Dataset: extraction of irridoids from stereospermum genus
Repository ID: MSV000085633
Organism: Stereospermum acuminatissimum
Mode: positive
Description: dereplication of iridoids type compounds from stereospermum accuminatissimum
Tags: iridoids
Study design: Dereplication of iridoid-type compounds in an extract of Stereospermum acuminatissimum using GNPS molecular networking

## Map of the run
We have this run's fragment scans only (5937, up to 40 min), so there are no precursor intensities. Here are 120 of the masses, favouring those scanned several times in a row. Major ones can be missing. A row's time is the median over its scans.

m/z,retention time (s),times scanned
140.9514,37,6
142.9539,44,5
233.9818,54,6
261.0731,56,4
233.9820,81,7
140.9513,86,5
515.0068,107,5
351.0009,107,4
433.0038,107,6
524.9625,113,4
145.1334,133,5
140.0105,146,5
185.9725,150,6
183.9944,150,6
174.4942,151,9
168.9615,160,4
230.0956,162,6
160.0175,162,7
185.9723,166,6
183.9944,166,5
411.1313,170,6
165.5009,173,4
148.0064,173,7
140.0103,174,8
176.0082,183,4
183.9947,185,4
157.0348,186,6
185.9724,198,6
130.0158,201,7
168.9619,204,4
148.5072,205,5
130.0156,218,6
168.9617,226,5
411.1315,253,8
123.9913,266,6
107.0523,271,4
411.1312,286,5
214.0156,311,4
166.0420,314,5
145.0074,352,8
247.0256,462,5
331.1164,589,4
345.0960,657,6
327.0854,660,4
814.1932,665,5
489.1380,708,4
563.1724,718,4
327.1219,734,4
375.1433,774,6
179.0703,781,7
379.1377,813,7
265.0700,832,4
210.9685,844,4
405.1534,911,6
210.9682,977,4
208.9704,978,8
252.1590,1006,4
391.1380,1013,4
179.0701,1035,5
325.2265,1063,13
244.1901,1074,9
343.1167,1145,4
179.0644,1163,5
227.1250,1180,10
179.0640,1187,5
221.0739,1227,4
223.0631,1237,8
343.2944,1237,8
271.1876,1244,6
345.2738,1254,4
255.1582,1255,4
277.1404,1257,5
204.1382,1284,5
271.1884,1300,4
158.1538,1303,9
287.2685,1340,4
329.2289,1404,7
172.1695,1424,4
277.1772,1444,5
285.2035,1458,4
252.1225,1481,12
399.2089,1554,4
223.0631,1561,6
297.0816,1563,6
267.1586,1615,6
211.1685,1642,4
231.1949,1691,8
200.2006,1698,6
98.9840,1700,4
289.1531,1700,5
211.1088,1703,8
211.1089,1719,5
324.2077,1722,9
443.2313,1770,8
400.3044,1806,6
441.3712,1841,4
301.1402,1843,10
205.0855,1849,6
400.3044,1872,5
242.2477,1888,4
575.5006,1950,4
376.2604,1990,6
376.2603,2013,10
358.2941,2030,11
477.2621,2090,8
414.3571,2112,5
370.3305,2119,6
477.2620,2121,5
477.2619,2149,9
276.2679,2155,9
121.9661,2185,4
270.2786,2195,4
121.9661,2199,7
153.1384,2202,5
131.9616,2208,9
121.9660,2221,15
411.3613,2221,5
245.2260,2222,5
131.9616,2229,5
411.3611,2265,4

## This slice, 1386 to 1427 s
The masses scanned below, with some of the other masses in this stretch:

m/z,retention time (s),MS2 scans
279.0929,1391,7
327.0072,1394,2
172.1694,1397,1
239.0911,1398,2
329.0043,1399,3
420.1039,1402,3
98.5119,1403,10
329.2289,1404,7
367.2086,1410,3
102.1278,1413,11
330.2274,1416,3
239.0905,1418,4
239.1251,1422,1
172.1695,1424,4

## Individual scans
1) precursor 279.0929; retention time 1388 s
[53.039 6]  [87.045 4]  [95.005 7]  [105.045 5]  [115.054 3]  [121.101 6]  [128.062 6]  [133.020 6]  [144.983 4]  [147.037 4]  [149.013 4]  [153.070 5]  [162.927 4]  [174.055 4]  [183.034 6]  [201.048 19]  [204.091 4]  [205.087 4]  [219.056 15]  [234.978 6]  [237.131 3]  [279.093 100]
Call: Ion formula probably C18H16OP+.

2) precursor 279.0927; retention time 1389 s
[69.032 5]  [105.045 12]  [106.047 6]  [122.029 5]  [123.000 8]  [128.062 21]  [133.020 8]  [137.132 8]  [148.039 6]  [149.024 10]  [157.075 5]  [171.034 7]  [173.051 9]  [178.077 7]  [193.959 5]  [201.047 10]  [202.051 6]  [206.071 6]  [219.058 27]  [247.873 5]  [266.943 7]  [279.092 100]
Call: Ion formula probably C18H16OP+.

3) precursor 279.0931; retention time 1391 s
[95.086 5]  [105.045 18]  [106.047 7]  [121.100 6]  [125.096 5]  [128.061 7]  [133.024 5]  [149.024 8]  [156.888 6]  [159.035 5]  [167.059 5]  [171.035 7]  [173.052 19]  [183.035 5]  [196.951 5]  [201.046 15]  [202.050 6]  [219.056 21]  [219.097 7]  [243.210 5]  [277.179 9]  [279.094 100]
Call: Ion formula probably C18H16OP+.

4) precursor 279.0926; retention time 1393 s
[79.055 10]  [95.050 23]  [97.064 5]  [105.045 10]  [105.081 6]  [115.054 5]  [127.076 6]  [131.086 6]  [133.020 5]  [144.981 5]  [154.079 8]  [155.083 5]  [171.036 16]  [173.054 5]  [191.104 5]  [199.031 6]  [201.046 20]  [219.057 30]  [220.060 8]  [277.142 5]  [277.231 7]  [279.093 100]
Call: Ion formula probably C18H16OP+.

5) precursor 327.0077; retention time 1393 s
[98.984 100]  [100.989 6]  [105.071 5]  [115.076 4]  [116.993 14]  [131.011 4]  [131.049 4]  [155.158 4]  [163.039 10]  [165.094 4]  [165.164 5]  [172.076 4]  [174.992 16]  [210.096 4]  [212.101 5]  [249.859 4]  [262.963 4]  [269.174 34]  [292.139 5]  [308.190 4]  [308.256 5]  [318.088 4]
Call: Ion formula probably C9H19Cl3O4P+.

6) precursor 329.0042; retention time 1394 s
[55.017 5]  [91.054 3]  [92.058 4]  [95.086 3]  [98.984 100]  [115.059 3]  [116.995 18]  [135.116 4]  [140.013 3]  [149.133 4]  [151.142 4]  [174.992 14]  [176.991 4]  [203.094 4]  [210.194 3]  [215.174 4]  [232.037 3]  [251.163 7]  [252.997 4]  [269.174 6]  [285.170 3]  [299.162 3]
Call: Ion formula probably C9H19Cl3O4P+. The selected precursor is its M+2 isotope peak.

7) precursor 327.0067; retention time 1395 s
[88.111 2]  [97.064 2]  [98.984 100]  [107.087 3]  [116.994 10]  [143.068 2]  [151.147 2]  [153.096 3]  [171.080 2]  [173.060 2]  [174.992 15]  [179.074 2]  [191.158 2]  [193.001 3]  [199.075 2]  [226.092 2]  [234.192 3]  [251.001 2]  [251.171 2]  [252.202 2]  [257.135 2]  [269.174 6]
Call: Likely formula C9H18Cl3O4P ([M+H]+, ion C9H19Cl3O4P+).
Possible structures for C9H18Cl3O4P [M+H]+ (probability): Tris(1-chloro-2-propyl)phosphate, CC(CCl)OP(=O)(OC(C)CCl)OC(C)CCl 0.21; Tris(2-chloropropyl) phosphate, CC(Cl)COP(=O)(OCC(C)Cl)OCC(C)Cl 0.19; something else 0.60

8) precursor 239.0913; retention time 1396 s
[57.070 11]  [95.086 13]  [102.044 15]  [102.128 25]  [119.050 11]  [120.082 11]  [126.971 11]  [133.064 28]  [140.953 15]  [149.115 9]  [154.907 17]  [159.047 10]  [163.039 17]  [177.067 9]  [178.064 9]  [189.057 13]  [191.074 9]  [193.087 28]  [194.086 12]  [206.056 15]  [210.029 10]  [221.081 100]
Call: Precursor loses H2O to 221.081, CH2O2 to 193.087. Fragments with one fitting formula: 95.086 C7H11+, 57.070 C4H9+. Formula: undetermined. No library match.

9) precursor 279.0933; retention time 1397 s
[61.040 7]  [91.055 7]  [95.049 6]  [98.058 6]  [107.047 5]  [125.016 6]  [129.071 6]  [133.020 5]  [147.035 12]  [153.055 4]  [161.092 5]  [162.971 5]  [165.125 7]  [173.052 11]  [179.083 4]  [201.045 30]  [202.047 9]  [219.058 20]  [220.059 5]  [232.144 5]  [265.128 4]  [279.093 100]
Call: Ion formula probably C18H16OP+.

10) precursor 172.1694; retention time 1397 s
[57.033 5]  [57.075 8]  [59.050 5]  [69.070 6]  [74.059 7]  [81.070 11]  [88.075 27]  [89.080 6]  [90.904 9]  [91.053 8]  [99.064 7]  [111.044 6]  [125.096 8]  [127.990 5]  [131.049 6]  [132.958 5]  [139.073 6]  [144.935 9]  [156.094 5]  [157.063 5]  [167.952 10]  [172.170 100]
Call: Likely formula C10H21NO ([M+H]+, ion C10H22NO+).

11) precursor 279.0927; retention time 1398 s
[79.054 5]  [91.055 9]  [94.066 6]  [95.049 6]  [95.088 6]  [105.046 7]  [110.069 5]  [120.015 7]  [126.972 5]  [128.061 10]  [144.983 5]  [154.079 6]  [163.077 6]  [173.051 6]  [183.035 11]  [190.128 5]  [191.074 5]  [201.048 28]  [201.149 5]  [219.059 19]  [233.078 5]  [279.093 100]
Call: The ion is C18H16OP+.

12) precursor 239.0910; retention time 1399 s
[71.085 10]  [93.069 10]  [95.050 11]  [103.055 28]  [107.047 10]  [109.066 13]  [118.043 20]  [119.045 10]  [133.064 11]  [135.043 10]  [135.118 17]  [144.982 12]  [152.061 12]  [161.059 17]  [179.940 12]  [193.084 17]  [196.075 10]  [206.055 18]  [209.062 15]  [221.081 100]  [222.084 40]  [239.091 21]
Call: The ion is C12H15O5+.
Fragment ions: 239.091 C12H15O5+ (precursor); 221.081 C12H13O4+ (H2O lost); 161.059 C10H9O2+ (C2H6O3 lost); 133.064 C9H9O+; 109.066 C7H9O+; 103.055 C8H7+; 95.050 C6H7O+; 93.069 C7H9+; 71.085 C5H11+

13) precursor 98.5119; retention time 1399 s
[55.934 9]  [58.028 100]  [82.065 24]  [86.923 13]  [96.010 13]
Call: Formula: undetermined. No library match.

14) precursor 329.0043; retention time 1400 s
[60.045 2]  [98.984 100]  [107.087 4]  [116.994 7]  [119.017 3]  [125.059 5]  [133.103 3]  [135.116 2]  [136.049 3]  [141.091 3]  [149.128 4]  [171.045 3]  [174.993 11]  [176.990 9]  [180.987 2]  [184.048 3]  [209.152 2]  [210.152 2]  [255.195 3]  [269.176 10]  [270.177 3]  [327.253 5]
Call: Ion formula probably C9H19Cl3O4P+. The selected precursor is its M+2 isotope peak.

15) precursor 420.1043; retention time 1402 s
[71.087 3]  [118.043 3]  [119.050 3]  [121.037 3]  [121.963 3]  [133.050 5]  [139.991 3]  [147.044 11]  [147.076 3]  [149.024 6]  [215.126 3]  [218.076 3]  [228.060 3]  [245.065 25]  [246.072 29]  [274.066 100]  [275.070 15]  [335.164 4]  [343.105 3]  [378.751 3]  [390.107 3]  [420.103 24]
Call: Formula: undetermined. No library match.

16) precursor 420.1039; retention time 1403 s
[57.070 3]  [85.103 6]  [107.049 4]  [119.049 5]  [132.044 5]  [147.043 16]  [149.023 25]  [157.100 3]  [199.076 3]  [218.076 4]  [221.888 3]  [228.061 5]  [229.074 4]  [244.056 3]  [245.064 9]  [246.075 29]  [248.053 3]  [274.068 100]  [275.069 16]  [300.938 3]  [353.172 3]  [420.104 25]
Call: Tentative formulas, best first: C19H22N3O4S2+, score 0.13. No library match.

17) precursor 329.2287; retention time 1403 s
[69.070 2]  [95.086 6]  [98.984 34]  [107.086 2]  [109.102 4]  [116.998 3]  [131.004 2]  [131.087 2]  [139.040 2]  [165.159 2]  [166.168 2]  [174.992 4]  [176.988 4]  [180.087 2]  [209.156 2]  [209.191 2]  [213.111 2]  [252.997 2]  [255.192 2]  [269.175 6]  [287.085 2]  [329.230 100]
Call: Fragments with one fitting formula: 95.086 C7H11+, 69.070 C5H9+. Formula: undetermined. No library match.

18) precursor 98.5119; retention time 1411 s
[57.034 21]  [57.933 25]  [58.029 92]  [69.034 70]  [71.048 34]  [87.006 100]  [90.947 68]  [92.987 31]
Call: Formula: undetermined. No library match.

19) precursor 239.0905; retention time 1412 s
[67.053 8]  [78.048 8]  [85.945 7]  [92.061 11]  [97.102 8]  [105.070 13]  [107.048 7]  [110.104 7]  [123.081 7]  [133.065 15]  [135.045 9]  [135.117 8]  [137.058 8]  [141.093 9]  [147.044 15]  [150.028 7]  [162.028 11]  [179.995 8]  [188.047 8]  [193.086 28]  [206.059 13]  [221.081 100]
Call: The ion is C12H15O5+.
Fragment ions: 221.081 C12H13O4+ (H2O lost); 193.086 C11H13O3+ (CH2O2 lost); 147.044 C9H7O2+ (C3H8O3 lost); 133.065 C9H9O+; 123.081 C8H11O+; 105.070 C8H9+; 92.061 C7H8+•

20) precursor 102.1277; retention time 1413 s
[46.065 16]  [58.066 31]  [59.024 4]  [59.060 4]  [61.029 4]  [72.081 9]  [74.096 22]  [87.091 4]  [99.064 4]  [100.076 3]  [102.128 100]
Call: Tentatively Triethylamine, CCN(CC)CC or a related isomer (C6H15N, [M+H]+). Class: Organonitrogen compounds.
Possible structures for C6H15N [M+H]+ (probability): Triethylamine, CCN(CC)CC 0.48; something else 0.52
Fragment ions: 102.128 C6H16N+ (precursor); 74.096 C4H12N+ (C2H4 lost); 72.081 C4H10N+ (C2H6 lost); 58.066 C3H8N+ (C3H8 lost); 46.065 C2H8N+ (C4H8 lost)

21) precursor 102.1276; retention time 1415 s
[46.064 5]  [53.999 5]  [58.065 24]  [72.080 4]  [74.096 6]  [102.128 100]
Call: Likely formula C6H15N ([M+H]+, ion C6H16N+). Class: Organonitrogen compounds.
Possible structures for C6H15N [M+H]+ (probability): hexylamine, CCCCCCN 0.32; Triethylamine, CCN(CC)CC 0.15; something else 0.53
Fragment ions: 102.128 C6H16N+ (precursor); 74.096 C4H12N+ (C2H4 lost); 72.080 C4H10N+ (C2H6 lost); 58.065 C3H8N+ (C3H8 lost); 46.064 C2H8N+ (C4H8 lost)

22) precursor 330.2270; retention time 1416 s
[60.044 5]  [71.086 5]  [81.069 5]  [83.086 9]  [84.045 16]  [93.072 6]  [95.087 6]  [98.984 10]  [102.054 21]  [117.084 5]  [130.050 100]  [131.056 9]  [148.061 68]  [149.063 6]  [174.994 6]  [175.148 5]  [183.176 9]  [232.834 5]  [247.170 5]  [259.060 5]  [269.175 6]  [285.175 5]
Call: Likely glutamate dodecanoic acid, CCCCCCCCCCCC(=O)NC(CCC(=O)O)C(=O)O or a close isomer (C17H31NO5, [M+H]+). Class: Carboxylic acids and derivatives.
Fragment ions: 269.175 C15H25O4+ (C2H7NO lost); 247.170 C16H23O2+; 175.148 C13H19+; 148.061 C5H10NO4+; 130.050 C5H8NO3+; 102.054 C4H8NO2+; 84.045 C4H6NO+; 83.086 C6H11+; 81.069 C6H9+; 71.086 C5H11+; 60.044 C2H6NO+

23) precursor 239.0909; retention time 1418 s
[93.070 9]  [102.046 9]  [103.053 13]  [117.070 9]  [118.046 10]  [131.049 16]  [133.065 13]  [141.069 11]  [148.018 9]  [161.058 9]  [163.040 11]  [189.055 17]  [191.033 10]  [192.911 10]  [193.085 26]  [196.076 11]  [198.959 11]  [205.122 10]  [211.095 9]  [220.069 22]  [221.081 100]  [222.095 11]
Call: The ion is C12H15O5+.
Possible structures for C12H14O5 [M+H]+ (probability): 3,4,5-Trimethoxycinnamic acid, COc1cc(C=CC(=O)O)cc(OC)c1OC 0.09; 5,6-dimethoxymellein, COc1cc(O)c2c(c1OC)CC(C)OC2=O 0.03; something else 0.88
Fragment ions: 221.081 C12H13O4+ (H2O lost); 193.085 C11H13O3+ (CH2O2 lost); 191.033 C10H7O4+; 189.055 C11H9O3+; 141.069 C11H9+; 133.065 C9H9O+; 131.049 C9H7O+; 117.070 C9H9+; 93.070 C7H9+

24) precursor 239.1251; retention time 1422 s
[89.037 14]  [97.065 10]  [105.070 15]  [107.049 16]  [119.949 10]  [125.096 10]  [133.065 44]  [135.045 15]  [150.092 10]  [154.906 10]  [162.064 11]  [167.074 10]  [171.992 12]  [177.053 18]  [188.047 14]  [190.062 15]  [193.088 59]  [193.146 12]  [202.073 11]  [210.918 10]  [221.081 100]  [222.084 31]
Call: Fragments with one fitting formula: 97.065 C6H9O+. Formula: undetermined. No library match.

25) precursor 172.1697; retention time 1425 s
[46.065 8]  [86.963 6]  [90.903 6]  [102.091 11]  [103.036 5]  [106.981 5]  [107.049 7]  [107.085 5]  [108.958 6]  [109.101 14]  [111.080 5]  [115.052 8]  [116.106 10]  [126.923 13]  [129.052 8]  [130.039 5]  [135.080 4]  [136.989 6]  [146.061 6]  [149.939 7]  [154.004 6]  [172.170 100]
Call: The ion is C10H22NO+. A better scan would help confirm this.

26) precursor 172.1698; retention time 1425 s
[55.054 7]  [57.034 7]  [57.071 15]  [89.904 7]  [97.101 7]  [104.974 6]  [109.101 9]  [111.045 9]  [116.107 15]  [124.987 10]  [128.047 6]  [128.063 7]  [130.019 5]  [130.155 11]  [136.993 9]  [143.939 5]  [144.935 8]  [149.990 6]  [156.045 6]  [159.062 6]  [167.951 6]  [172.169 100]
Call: The ion is C10H22NO+. A better scan would help confirm this.

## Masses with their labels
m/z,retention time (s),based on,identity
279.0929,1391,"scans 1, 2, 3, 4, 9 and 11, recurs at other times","tentatively C18H16OP+ (perhaps background, or a peak's tail)"
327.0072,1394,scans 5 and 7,probably C9H18Cl3O4P [M+H]+
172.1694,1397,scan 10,probably C10H21NO [M+H]+
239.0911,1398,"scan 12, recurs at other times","C12H15O5+ (perhaps background, or a peak's tail)"
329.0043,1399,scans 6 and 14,perhaps an isotope peak of C9H19Cl3O4P+
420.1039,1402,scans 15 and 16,unknown
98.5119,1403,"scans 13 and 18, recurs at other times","unknown (perhaps background, or a peak's tail)"
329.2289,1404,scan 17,unknown
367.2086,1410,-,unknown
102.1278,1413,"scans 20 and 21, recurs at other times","tentatively Triethylamine or an isomer, C6H15N [M+H]+, usually a lab contaminant (perhaps background, or a peak's tail)"
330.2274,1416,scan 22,"likely glutamate dodecanoic acid or an isomer, C17H31NO5 [M+H]+"
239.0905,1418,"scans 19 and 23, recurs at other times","C12H15O5+ (perhaps background, or a peak's tail)"
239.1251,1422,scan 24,unknown
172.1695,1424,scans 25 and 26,probably C10H22NO+